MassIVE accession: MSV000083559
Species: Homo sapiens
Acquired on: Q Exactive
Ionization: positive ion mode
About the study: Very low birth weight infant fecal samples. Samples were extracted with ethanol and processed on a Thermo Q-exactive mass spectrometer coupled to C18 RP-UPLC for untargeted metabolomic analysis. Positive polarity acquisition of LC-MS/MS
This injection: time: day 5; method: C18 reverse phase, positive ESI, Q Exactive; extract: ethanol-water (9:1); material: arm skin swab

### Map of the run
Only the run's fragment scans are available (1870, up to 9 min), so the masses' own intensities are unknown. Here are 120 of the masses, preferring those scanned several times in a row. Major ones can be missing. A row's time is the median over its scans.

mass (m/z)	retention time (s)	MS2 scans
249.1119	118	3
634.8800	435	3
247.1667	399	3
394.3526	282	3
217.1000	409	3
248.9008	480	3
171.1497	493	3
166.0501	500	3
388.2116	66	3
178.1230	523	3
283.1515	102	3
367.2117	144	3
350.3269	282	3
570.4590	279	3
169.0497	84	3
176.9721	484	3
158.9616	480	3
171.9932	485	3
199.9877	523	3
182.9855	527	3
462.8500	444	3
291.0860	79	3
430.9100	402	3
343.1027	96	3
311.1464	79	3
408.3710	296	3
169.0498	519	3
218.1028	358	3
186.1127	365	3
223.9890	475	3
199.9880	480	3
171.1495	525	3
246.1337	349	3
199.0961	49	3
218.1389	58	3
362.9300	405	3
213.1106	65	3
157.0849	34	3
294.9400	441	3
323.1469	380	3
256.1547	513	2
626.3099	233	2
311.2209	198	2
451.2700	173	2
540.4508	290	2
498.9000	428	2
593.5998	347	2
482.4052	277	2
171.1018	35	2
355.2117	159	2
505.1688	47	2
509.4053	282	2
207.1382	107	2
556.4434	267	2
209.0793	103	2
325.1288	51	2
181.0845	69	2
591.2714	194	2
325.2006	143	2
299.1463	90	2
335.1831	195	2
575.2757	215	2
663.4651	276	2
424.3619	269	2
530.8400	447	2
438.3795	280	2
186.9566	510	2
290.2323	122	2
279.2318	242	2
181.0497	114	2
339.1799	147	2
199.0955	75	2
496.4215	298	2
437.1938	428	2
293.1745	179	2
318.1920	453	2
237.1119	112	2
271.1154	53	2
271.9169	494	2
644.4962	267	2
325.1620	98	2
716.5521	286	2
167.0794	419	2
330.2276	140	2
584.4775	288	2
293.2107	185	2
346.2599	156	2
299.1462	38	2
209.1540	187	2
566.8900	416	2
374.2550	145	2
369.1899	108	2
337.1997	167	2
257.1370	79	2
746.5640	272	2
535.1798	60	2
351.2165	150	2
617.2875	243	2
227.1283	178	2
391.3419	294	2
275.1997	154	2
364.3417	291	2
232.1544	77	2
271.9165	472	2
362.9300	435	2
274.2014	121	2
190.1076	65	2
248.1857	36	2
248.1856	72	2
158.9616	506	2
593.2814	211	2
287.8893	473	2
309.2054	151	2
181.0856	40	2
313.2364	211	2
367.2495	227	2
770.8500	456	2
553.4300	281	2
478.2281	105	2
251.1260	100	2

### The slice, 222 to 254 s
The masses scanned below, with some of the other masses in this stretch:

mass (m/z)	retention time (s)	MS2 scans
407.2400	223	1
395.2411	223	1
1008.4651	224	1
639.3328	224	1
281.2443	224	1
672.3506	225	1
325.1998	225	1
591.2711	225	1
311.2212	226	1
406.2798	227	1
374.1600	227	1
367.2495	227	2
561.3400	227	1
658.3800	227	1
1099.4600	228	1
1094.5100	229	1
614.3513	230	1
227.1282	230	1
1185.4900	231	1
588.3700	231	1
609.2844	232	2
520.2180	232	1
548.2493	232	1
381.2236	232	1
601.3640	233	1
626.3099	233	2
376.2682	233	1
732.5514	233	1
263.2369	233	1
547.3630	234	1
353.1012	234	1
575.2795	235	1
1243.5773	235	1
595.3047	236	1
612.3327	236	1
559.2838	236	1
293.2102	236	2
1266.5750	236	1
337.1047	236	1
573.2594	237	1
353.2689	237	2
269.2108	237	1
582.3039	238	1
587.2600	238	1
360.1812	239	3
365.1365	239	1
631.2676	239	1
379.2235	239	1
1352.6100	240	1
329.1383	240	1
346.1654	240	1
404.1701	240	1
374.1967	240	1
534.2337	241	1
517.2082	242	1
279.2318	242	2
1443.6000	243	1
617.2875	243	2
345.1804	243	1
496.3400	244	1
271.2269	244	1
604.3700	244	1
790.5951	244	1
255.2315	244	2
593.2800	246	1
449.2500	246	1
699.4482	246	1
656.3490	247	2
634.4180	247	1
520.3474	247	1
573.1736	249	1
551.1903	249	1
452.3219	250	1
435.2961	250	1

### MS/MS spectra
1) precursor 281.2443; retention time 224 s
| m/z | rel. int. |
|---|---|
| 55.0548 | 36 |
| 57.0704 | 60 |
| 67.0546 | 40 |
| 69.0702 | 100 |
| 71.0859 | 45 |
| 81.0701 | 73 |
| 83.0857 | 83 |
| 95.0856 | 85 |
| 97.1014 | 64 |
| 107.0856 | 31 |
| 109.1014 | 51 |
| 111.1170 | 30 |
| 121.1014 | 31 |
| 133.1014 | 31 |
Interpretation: Low-mass fragments fit 81.0701 C6H9+, 71.0859 C5H11+, 69.0702 C5H9+, 67.0546 C5H7+, 57.0704 C4H9+, 55.0548 C4H7+.

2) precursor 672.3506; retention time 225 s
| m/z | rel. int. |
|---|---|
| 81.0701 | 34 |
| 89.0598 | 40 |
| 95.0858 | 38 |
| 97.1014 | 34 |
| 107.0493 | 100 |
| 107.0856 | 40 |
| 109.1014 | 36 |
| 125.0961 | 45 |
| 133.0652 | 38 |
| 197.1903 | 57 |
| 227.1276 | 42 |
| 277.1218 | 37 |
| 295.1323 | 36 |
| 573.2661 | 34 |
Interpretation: Low-mass fragments fit 109.1014 C8H13+, 107.0856 C8H11+, 97.1014 C7H13+, 95.0858 C7H11+, 89.0598 C4H9O2+, 81.0701 C6H9+.

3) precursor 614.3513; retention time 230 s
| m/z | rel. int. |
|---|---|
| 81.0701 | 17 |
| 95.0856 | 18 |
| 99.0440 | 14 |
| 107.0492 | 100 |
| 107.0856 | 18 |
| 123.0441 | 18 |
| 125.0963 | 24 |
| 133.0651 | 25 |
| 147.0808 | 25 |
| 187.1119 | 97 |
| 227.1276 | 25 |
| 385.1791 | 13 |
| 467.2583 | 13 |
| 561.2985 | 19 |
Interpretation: Low-mass fragments fit 107.0856 C8H11+, 95.0856 C7H11+, 81.0701 C6H9+.

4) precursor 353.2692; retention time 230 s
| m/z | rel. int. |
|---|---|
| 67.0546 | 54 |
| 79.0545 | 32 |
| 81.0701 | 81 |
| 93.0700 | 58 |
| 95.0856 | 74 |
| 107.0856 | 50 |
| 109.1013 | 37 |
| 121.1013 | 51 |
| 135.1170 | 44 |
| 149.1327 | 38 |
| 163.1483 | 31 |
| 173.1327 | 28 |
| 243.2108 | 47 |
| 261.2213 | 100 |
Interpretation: A weak lead: MG 18:3, C21H36O4, [M+H]+. Confidence 0.57.
Fragment ions:
  67.0546 C5H7+
  79.0545 C6H7+
  81.0701 C6H9+
  93.0700 C7H9+
  95.0856 C7H11+
  107.0856 C8H11+
  109.1013 C8H13+
  121.1013 C9H13+
  135.1170 C10H15+
  149.1327 C11H17+
  163.1483 C12H19+ (loss of C9H18O4)
  173.1327 C13H17+
  243.2108 C18H27+
  261.2213 C18H29O+ (loss of C3H8O3)

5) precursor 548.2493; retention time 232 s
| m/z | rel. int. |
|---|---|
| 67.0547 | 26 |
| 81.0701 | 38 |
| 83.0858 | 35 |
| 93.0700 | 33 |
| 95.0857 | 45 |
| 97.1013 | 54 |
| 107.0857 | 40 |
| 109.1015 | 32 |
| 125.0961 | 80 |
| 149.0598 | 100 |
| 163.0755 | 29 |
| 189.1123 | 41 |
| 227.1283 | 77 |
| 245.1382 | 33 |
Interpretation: Tentative formulas, best first: C28H38NO10+ 0.52. The first would be C28H34O10 as [M+NH4]+. Assuming C28H38NO10+: peaks explained: 245.1382 C12H21O5+, 227.1283 C12H19O4+, 189.1123 C9H17O4+, 163.0755 C10H11O2+, 149.0598 C9H9O2+, 109.1015 C8H13+, 107.0857 C8H11+, 97.1013 C7H13+, 95.0857 C7H11+, 93.0700 C7H9+, 83.0858 C6H11+, 81.0701 C6H9+, 67.0547 C5H7+.

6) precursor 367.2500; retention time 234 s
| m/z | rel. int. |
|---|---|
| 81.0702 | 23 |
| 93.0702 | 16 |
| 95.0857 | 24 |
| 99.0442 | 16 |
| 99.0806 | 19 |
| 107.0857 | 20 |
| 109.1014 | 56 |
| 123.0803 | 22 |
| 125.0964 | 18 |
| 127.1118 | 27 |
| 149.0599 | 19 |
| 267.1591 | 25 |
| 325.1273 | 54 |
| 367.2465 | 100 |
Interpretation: Best ion formula, uncertain: C21H35O5+. Confidence 0.63.
Fragment ions:
  81.0702 C6H9+
  93.0702 C7H9+
  95.0857 C7H11+
  99.0442 C5H7O2+
  99.0806 C6H11O+
  107.0857 C8H11+
  109.1014 C8H13+
  127.1118 C8H15O+
  149.0599 C9H9O2+
  267.1591 C15H23O4+ (loss of C6H12O)
  367.2465 precursor

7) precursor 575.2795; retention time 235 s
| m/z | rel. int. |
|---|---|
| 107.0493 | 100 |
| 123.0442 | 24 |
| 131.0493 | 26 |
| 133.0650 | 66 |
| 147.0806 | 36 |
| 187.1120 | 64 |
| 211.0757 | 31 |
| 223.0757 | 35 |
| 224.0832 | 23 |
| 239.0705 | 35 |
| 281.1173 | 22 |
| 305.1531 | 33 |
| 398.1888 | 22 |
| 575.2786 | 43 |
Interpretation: Likely formula C38H38O5 ([M+H]+, ion C38H39O5+). Confidence 0.84.
Fragment ions:
  107.0493 C7H7O+
  123.0442 C7H7O2+
  131.0493 C9H7O+
  133.0650 C9H9O+
  147.0806 C10H11O+
  187.1120 C13H15O+
  211.0757 C14H11O2+
  223.0757 C15H11O2+
  224.0832 C15H12O2+•
  239.0705 C15H11O3+
  281.1173 C18H17O3+
  305.1531 C21H21O2+
  398.1888 C27H26O3+•
  575.2786 precursor

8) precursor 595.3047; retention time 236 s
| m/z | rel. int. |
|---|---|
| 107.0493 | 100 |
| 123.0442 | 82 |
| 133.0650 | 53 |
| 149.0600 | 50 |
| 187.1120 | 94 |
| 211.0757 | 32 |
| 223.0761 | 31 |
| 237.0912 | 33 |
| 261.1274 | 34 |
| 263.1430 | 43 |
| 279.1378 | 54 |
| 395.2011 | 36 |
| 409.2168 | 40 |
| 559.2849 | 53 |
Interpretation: Likely formula C38H42O6 ([M+H]+, ion C38H43O6+). Confidence 0.76.
Fragment ions:
  107.0493 C7H7O+
  123.0442 C7H7O2+
  133.0650 C9H9O+
  149.0600 C9H9O2+
  187.1120 C13H15O+
  211.0757 C14H11O2+
  223.0761 C15H11O2+
  237.0912 C16H13O2+
  261.1274 C19H17O+
  263.1430 C19H19O+
  279.1378 C19H19O2+
  395.2011 C28H27O2+
  409.2168 C29H29O2+ (loss of C9H14O4)
  559.2849 C38H39O4+ (loss of 2 H2O)

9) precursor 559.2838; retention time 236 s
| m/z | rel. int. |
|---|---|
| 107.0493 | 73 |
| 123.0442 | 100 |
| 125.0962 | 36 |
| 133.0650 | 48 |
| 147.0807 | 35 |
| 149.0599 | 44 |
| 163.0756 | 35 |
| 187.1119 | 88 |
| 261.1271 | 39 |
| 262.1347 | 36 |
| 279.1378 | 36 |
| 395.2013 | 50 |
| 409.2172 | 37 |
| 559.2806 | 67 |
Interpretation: Comes out with scan 8, and together they fit one molecule, C38H42O6, as [M+H]+ there and [M+H-2H2O]+ here. Going by this scan only: No annotation.

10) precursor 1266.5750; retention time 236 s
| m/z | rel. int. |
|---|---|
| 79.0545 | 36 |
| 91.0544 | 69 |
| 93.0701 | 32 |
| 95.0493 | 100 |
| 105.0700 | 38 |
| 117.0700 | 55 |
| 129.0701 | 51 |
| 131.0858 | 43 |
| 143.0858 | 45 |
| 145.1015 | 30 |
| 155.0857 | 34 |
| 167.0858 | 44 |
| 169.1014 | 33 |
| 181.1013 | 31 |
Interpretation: Low-mass fragments fit 169.1014 C13H13+, 155.0857 C12H11+, 145.1015 C11H13+, 143.0858 C11H11+, 131.0858 C10H11+, 129.0701 C10H9+, 117.0700 C9H9+, 105.0700 C8H9+, 93.0701 C7H9+, 91.0544 C7H7+, 79.0545 C6H7+.

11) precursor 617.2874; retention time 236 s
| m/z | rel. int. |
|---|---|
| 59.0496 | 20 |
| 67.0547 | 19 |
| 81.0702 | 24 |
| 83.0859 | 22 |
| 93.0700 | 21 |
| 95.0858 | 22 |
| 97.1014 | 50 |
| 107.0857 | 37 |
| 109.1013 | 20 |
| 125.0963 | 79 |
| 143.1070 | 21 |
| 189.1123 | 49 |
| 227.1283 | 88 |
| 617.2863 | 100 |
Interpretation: Likely formula C38H42O6 ([M+Na]+, ion C38H42NaO6+). Another ion of the same compound would help confirm this. Confidence 0.90.
Fragment ions:
  59.0496 C3H7O+
  67.0547 C5H7+
  81.0702 C6H9+
  83.0859 C6H11+
  93.0700 C7H9+
  95.0858 C7H11+
  97.1014 C7H13+
  107.0857 C8H11+
  109.1013 C8H13+
  143.1070 C8H15O2+
  189.1123 C9H17O4+
  227.1283 C12H19O4+
  617.2863 precursor

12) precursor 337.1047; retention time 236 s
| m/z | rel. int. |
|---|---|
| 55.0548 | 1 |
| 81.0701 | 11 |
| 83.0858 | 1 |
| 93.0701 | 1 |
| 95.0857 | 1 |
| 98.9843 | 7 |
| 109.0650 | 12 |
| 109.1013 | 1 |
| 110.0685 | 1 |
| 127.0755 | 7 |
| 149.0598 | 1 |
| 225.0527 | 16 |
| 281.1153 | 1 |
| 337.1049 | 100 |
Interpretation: Best ion formula, uncertain: C18H18NaO5+. Confidence 0.51.
Fragment ions:
  55.0548 C4H7+
  81.0701 C6H9+
  83.0858 C6H11+
  93.0701 C7H9+
  95.0857 C7H11+
  109.0650 C7H9O+
  109.1013 C8H13+
  127.0755 C7H11O2+
  149.0598 C9H9O2+ (loss of C9H9NaO3)
  225.0527 C12H10NaO3+ (loss of C6H8O2)
  281.1153 C16H18NaO3+ (loss of C2O2)
  337.1049 precursor

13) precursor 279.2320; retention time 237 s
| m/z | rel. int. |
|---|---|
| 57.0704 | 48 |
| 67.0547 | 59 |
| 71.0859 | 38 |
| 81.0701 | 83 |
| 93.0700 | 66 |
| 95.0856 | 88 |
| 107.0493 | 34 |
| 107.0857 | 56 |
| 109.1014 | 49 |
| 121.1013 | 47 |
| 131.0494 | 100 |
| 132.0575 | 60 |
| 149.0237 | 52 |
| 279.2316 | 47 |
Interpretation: The ion is C18H31O2+. Confidence 1.00.
Fragment ions:
  57.0704 C4H9+
  67.0547 C5H7+
  71.0859 C5H11+
  81.0701 C6H9+ (loss of C12H22O2)
  93.0700 C7H9+ (loss of C11H22O2)
  95.0856 C7H11+ (loss of C11H20O2)
  107.0493 C7H7O+ (loss of C11H24O)
  107.0857 C8H11+ (loss of C10H20O2)
  109.1014 C8H13+ (loss of C10H18O2)
  121.1013 C9H13+ (loss of C9H18O2)
  279.2316 precursor

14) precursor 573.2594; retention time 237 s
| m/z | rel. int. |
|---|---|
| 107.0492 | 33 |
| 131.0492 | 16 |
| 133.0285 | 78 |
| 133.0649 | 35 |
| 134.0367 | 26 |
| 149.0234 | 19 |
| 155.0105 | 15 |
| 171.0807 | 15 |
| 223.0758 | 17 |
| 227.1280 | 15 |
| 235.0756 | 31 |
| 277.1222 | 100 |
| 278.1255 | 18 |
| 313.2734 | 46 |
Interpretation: No annotation.

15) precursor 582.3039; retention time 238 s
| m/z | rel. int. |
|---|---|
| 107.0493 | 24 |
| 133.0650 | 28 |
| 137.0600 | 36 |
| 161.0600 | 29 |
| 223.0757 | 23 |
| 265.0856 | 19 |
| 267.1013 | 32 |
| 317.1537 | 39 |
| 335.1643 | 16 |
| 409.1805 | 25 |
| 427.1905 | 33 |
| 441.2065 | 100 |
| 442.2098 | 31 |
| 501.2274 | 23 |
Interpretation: Likely formula C33H40O8 ([M+NH4]+, ion C33H44NO8+). Confidence 0.93.
Fragment ions:
  107.0493 C7H7O+
  133.0650 C9H9O+
  137.0600 C8H9O2+
  161.0600 C10H9O2+
  223.0757 C15H11O2+
  265.0856 C17H13O3+
  267.1013 C17H15O3+
  317.1537 C22H21O2+
  335.1643 C22H23O3+
  501.2274 C31H33O6+

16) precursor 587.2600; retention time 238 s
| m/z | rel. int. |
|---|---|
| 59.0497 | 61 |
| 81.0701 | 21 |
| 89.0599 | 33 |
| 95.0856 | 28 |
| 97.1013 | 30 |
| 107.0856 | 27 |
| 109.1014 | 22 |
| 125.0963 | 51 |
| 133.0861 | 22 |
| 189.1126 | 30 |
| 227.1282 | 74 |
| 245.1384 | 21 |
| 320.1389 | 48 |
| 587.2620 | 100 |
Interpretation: Elutes with scan 15, and together they fit one molecule, C33H40O8, as [M+NH4]+ there and [M+Na]+ here. The ion is then C33H40NaO8+.
Fragment ions:
  59.0497 C3H7O+
  81.0701 C6H9+
  95.0856 C7H11+
  97.1013 C7H13+
  107.0856 C8H11+
  109.1014 C8H13+
  189.1126 C9H17O4+
  227.1282 C12H19O4+
  245.1384 C12H21O5+
  320.1389 C19H21NaO3+•
  587.2620 precursor

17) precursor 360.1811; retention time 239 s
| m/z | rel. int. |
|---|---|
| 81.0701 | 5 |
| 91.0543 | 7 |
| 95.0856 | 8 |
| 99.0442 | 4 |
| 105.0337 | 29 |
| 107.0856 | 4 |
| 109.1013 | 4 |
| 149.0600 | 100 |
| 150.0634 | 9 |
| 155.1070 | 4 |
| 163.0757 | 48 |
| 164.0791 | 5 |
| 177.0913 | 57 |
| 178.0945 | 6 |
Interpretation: Likely formula C20H22O5 ([M+NH4]+, ion C20H26NO5+). Confidence 0.87.
Fragment ions:
  81.0701 C6H9+
  91.0543 C7H7+
  95.0856 C7H11+
  99.0442 C5H7O2+
  105.0337 C7H5O+
  107.0856 C8H11+
  149.0600 C9H9O2+
  163.0757 C10H11O2+ (loss of C10H15NO3)
  177.0913 C11H13O2+ (loss of C9H13NO3)
Chance of each structure for C20H22O5 [M+NH4]+:
  Di(propylene glycol) dibenzoate, CC(COCC(C)OC(=O)c1ccccc1)OC(=O)c1ccccc1, p=0.05
  O=C(CCc1ccccc1)OCCOCCOC(=O)c1ccccc1 (in silico), p=0.05
  none of these, p=0.90

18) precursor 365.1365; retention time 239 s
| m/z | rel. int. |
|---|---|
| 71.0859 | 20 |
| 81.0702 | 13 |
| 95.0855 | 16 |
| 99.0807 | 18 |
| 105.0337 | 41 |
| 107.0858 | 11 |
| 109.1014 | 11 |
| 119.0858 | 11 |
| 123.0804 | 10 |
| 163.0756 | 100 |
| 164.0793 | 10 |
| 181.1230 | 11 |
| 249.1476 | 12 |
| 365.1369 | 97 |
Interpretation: Likely Di(propylene glycol) dibenzoate, CC(COCC(C)OC(=O)c1ccccc1)OC(=O)c1ccccc1 or a close isomer (C20H22O5, [M+Na]+). Another ion of the same compound would help confirm this. Confidence 0.72.
Fragment ions:
  71.0859 C5H11+
  81.0702 C6H9+
  95.0855 C7H11+
  99.0807 C6H11O+
  105.0337 C7H5O+
  107.0858 C8H11+
  109.1014 C8H13+
  119.0858 C9H11+
  163.0756 C10H11O2+
  181.1230 C11H17O2+ (loss of C9H5NaO3)
  365.1369 precursor

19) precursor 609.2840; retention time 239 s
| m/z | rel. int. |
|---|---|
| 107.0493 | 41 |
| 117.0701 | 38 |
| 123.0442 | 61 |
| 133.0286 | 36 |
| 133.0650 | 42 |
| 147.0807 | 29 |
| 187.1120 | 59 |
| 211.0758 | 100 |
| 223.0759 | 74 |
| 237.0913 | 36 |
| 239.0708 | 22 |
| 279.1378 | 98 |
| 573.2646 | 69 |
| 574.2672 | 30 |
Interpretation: Likely formula C38H40O7 ([M+H]+, ion C38H41O7+). A better scan would help confirm this. Confidence 0.72.
Fragment ions:
  107.0493 C7H7O+
  117.0701 C9H9+
  123.0442 C7H7O2+
  133.0286 C8H5O2+
  133.0650 C9H9O+
  147.0807 C10H11O+
  187.1120 C13H15O+
  211.0758 C14H11O2+
  223.0759 C15H11O2+
  237.0913 C16H13O2+
  239.0708 C15H11O3+
  279.1378 C19H19O2+
  573.2646 C38H37O5+ (loss of 2 H2O)

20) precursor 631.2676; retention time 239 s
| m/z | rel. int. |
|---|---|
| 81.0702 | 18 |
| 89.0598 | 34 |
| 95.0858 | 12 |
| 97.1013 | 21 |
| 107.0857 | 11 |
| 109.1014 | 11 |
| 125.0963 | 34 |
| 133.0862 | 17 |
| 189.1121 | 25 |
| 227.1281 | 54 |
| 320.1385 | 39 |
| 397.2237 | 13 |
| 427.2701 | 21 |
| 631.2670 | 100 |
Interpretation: Best ion formula, uncertain: C38H40NaO7+. Another ion of the same compound would help confirm this. Confidence 0.62.
Fragment ions:
  81.0702 C6H9+
  95.0858 C7H11+
  97.1013 C7H13+
  107.0857 C8H11+
  109.1014 C8H13+
  189.1121 C9H17O4+
  227.1281 C12H19O4+
  320.1385 C19H21NaO3+•
  631.2670 precursor

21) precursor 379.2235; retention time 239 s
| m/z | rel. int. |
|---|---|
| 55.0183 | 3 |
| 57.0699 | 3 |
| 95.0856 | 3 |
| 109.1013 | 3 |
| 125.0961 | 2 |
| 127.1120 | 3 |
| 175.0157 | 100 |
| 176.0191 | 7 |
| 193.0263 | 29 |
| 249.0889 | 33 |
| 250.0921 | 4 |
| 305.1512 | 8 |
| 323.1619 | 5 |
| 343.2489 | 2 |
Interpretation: Tentative formulas, best first: C18H36O6P+ 0.21.

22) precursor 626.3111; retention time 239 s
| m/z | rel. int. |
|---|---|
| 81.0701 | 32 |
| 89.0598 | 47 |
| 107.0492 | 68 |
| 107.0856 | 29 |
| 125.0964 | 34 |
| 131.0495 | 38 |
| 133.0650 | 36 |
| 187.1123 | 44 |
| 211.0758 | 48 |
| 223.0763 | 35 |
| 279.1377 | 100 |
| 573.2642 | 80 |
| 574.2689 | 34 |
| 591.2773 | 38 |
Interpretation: Appears at about the same time as scan 19, and together they fit one molecule, C38H40O7, as [M+H]+ there and [M+NH4]+ here. Going by this scan only: Tentative formulas, best first: C30H48N3O9S+ 0.10. Neutral losses: H2O + NH3 to 591.2773. Low-mass fragments fit 107.0856 C8H11+, 89.0598 C4H9O2+, 81.0701 C6H9+.

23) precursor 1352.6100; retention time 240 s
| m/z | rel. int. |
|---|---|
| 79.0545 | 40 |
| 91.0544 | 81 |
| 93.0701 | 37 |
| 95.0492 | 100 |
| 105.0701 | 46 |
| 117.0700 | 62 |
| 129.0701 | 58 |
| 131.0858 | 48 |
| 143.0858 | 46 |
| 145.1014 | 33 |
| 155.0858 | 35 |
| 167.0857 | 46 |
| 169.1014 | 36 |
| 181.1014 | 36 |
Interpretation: Low-mass fragments fit 169.1014 C13H13+, 155.0858 C12H11+, 145.1014 C11H13+, 143.0858 C11H11+, 131.0858 C10H11+, 129.0701 C10H9+, 117.0700 C9H9+, 105.0701 C8H9+, 93.0701 C7H9+, 91.0544 C7H7+, 79.0545 C6H7+.

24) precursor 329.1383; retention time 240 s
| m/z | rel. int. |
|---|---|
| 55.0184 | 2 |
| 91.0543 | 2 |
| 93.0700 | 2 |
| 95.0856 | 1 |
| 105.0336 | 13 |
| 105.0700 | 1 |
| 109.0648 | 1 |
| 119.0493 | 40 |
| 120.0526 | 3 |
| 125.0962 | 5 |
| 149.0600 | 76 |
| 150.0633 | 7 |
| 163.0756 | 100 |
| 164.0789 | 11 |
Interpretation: [M+H]+ of C19H20O5; best candidate, uncertain: 2-(2-benzoyloxyethoxy)ethyl 4-methylbenzoate, Cc1ccc(C(=O)OCCOCCOC(=O)c2ccccc2)cc1. Confidence 0.62. Class: Benzene and substituted derivatives.
Fragment ions:
  105.0336 C7H5O+
  119.0493 C8H7O+
  149.0600 C9H9O2+ (loss of C10H12O3)
  163.0756 C10H11O2+ (loss of C9H10O3)
Chance of each structure for C19H20O5 [M+H]+:
  2-(2-benzoyloxyethoxy)ethyl 4-methylbenzoate, Cc1ccc(C(=O)OCCOCCOC(=O)c2ccccc2)cc1, p=0.62
  none of these, p=0.38

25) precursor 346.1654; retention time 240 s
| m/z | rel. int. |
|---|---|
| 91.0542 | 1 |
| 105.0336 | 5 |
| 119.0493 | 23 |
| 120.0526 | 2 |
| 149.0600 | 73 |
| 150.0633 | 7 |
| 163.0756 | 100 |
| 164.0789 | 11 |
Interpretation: Comes out with scan 24, and together they fit one molecule, C19H20O5, as [M+H]+ there and [M+NH4]+ here. Tentatively 2-(2-benzoyloxyethoxy)ethyl 4-methylbenzoate, Cc1ccc(C(=O)OCCOCCOC(=O)c2ccccc2)cc1 or a related isomer (C19H20O5, [M+NH4]+). Confidence 0.51. Class: Benzene and substituted derivatives.
Fragment ions:
  105.0336 C7H5O+
  119.0493 C8H7O+
  149.0600 C9H9O2+ (loss of C10H15NO3)
  163.0756 C10H11O2+ (loss of C9H13NO3)
Chance of each structure for C19H20O5 [M+NH4]+:
  2-(2-benzoyloxyethoxy)ethyl 4-methylbenzoate, Cc1ccc(C(=O)OCCOCCOC(=O)c2ccccc2)cc1, p=0.39
  Cc1cccc(C(=O)OCCOCCOC(=O)c2ccccc2)c1 (in silico), p=0.04
  none of these, p=0.57

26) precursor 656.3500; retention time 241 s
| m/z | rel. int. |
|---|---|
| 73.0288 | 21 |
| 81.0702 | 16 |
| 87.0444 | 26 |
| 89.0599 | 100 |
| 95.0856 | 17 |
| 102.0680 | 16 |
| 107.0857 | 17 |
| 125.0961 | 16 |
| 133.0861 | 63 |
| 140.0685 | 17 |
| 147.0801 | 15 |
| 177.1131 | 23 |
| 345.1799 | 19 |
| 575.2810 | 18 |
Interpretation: Tentative formulas, best first: C29H54NO15+ 0.23. Low-mass fragments fit 107.0857 C8H11+, 95.0856 C7H11+, 89.0599 C4H9O2+, 87.0444 C4H7O2+, 81.0702 C6H9+, 73.0288 C3H5O2+.

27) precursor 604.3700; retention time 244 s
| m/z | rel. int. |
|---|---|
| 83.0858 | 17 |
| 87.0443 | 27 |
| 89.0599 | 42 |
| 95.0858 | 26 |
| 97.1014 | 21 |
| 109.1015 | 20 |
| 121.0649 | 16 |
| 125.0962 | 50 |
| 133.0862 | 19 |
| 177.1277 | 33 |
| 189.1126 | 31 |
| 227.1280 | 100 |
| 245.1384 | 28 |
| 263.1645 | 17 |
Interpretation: Best ion formula, uncertain: C30H54NO11+.
Fragment ions:
  83.0858 C6H11+
  87.0443 C4H7O2+
  89.0599 C4H9O2+
  95.0858 C7H11+
  97.1014 C7H13+
  109.1015 C8H13+
  121.0649 C8H9O+
  133.0862 C6H13O3+
  177.1277 C12H17O+
  189.1126 C9H17O4+
  227.1280 C12H19O4+
  245.1384 C12H21O5+
  263.1645 C16H23O3+

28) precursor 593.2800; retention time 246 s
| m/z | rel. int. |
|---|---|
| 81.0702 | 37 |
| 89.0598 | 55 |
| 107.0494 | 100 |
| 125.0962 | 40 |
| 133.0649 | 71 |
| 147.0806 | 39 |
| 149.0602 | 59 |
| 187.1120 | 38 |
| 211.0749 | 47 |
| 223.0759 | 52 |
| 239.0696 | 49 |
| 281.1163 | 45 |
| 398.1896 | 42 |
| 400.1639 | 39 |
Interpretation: Low-mass fragments fit 89.0598 C4H9O2+, 81.0702 C6H9+.

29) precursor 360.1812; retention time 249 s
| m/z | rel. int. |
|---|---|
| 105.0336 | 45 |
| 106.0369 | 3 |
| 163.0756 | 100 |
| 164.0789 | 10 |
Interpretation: [M+NH4]+ of C20H22O5; best candidate, uncertain: Di(propylene glycol) dibenzoate, CC(COCC(C)OC(=O)c1ccccc1)OC(=O)c1ccccc1. Confidence 0.63. Class: Benzene and substituted derivatives.
Fragment ions:
  105.0336 C7H5O+
  163.0756 C10H11O2+ (loss of C10H15NO3)
Chance of each structure for C20H22O5 [M+NH4]+:
  Di(propylene glycol) dibenzoate, CC(COCC(C)OC(=O)c1ccccc1)OC(=O)c1ccccc1, p=0.63
  2-(2-benzoyloxypropoxy)propyl benzoate, CC(COC(=O)c1ccccc1)OCC(C)OC(=O)c1ccccc1, p=0.14
  2-(1-benzoyloxypropan-2-yloxy)propyl benzoate, CC(COC(=O)c1ccccc1)OC(C)COC(=O)c1ccccc1, p=0.06
  3-(3-benzoyloxypropoxy)propyl benzoate, O=C(OCCCOCCCOC(=O)c1ccccc1)c1ccccc1, p=0.04
  none of these, p=0.13

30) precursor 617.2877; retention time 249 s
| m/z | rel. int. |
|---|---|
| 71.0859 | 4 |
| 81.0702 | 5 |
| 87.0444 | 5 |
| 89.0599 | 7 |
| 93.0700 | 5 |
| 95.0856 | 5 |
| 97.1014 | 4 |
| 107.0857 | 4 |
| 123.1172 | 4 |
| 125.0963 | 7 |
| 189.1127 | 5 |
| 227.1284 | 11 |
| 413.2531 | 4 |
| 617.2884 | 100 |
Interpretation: Tentative formulas, best first: C33H46O9P+ 0.15. Low-mass fragments fit 123.1172 C9H15+, 107.0857 C8H11+, 97.1014 C7H13+, 95.0856 C7H11+, 93.0700 C7H9+, 89.0599 C4H9O2+, 87.0444 C4H7O2+, 81.0702 C6H9+, 71.0859 C5H11+.

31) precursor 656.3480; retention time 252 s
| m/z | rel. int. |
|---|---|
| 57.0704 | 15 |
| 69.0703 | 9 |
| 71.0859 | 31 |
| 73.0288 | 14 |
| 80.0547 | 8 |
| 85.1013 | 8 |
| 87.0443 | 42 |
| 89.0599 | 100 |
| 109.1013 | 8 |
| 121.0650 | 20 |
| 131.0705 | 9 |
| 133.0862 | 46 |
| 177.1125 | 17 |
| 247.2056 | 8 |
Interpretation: Tentative formulas, best first: C29H54NO15+ 0.33. Low-mass fragments fit 109.1013 C8H13+, 89.0599 C4H9O2+, 87.0443 C4H7O2+, 85.1013 C6H13+, 73.0288 C3H5O2+, 71.0859 C5H11+, 69.0703 C5H9+, 57.0704 C4H9+.

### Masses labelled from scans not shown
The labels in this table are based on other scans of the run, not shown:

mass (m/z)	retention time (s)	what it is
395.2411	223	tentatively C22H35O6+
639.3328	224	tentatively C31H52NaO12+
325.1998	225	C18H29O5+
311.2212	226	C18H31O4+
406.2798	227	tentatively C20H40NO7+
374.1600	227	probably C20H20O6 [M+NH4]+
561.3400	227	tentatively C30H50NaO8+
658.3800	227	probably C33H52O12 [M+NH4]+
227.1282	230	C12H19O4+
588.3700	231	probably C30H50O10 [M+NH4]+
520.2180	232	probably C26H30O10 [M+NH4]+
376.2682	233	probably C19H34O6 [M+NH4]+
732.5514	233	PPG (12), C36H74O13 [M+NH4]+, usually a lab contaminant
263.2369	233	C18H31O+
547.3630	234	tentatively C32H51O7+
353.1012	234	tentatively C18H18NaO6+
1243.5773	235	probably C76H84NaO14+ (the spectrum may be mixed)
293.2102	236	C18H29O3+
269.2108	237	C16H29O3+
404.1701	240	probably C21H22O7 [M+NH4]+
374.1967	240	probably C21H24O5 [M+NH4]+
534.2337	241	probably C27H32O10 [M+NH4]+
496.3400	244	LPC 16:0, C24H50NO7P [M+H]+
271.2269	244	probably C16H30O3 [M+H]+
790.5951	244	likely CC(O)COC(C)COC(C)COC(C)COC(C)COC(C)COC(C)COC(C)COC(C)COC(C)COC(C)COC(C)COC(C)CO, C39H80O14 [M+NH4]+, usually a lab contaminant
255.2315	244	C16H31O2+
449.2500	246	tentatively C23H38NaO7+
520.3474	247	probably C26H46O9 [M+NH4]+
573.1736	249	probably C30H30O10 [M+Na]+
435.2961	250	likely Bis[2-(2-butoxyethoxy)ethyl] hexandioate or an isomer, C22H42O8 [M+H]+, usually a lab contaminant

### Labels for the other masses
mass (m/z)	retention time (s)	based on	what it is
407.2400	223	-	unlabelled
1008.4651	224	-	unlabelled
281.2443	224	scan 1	unlabelled
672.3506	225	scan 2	unlabelled
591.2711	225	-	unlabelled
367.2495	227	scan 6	tentatively C21H35O5+
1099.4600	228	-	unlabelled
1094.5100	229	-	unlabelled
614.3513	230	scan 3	unlabelled
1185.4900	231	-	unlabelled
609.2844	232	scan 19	probably C38H40O7 [M+H]+
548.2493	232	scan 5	unlabelled
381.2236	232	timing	probably [M+Na]+ of the molecule that gives 376.2682 (C19H34O6)
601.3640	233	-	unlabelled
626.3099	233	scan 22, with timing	probably [M+NH4]+ of the molecule that gives 609.2844 (C38H40O7)
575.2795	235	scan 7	probably C38H38O5 [M+H]+
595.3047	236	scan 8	probably C38H42O6 [M+H]+
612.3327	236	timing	probably [M+NH4]+ of the molecule that gives 595.3047 (C38H42O6)
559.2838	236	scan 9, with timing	probably [M+H-2H2O]+ of the molecule that gives 595.3047 (C38H42O6)
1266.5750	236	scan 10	unlabelled
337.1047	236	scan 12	tentatively C18H18NaO5+
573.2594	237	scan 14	unlabelled
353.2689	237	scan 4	tentatively MG 18:3, C21H36O4 [M+H]+
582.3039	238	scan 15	probably C33H40O8 [M+NH4]+
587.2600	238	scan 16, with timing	probably [M+Na]+ of the molecule that gives 582.3039 (C33H40O8)
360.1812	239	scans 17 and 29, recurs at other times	tentatively Di(propylene glycol) dibenzoate, C20H22O5 [M+NH4]+, usually a lab contaminant (perhaps background, or a peak's tail)
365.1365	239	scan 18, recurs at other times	likely Di(propylene glycol) dibenzoate or an isomer, C20H22O5 [M+Na]+, usually a lab contaminant (perhaps background, or a peak's tail)
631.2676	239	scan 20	tentatively C38H40NaO7+
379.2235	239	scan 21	unlabelled
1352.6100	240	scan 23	unlabelled
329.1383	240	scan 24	tentatively 2-(2-benzoyloxyethoxy)ethyl 4-methylbenzoate, C19H20O5 [M+H]+, usually a lab contaminant
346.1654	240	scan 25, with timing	probably [M+NH4]+ of the molecule that gives 329.1383 (tentatively 2-(2-benzoyloxyethoxy)ethyl 4-methylbenzoate), usually a lab contaminant
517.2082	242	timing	probably [M+H]+ of the molecule that gives 534.2337 (C27H32O10)
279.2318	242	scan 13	C18H31O2+
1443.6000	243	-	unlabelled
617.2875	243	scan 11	probably C38H42O6 [M+Na]+
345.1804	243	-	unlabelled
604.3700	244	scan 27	tentatively C30H54NO11+
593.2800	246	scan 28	unlabelled
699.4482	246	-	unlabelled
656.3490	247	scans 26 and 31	unlabelled
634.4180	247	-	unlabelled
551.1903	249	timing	probably [M+H]+ of the molecule that gives 573.1736 (C30H30O10)
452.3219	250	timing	probably [M+NH4]+ of the molecule that gives 435.2961 (likely Bis[2-(2-butoxyethoxy)ethyl] hexandioate or an isomer), usually a lab contaminant

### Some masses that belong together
- At 232 s, 2 masses probably come from one molecule, C38H40O7: 609.2844 [M+H]+ and 626.3099 [M+NH4]+.
- At 233 s, 2 masses probably come from one molecule, C19H34O6: 376.2682 [M+NH4]+ and 381.2236 [M+Na]+.
- At 236 s, 3 masses probably come from one molecule, C38H42O6: 595.3047 [M+H]+, 612.3327 [M+NH4]+ and 559.2838 [M+H-2H2O]+.
- At 238 s, 2 masses probably come from one molecule, C33H40O8: 582.3039 [M+NH4]+ and 587.2600 [M+Na]+.
- At 240 s, 2 masses probably come from one molecule, tentatively 2-(2-benzoyloxyethoxy)ethyl 4-methylbenzoate (C19H20O5), usually a lab contaminant: 329.1383 [M+H]+ and 346.1654 [M+NH4]+.
- At 241 s, 2 masses probably come from one molecule, C27H32O10: 534.2337 [M+NH4]+ and 517.2082 [M+H]+.
- At 249 s, 2 masses probably come from one molecule, C30H30O10: 573.1736 [M+Na]+ and 551.1903 [M+H]+.
- At 250 s, 2 masses probably come from one molecule, likely Bis[2-(2-butoxyethoxy)ethyl] hexandioate or an isomer (C22H42O8), usually a lab contaminant: 435.2961 [M+H]+ and 452.3219 [M+NH4]+.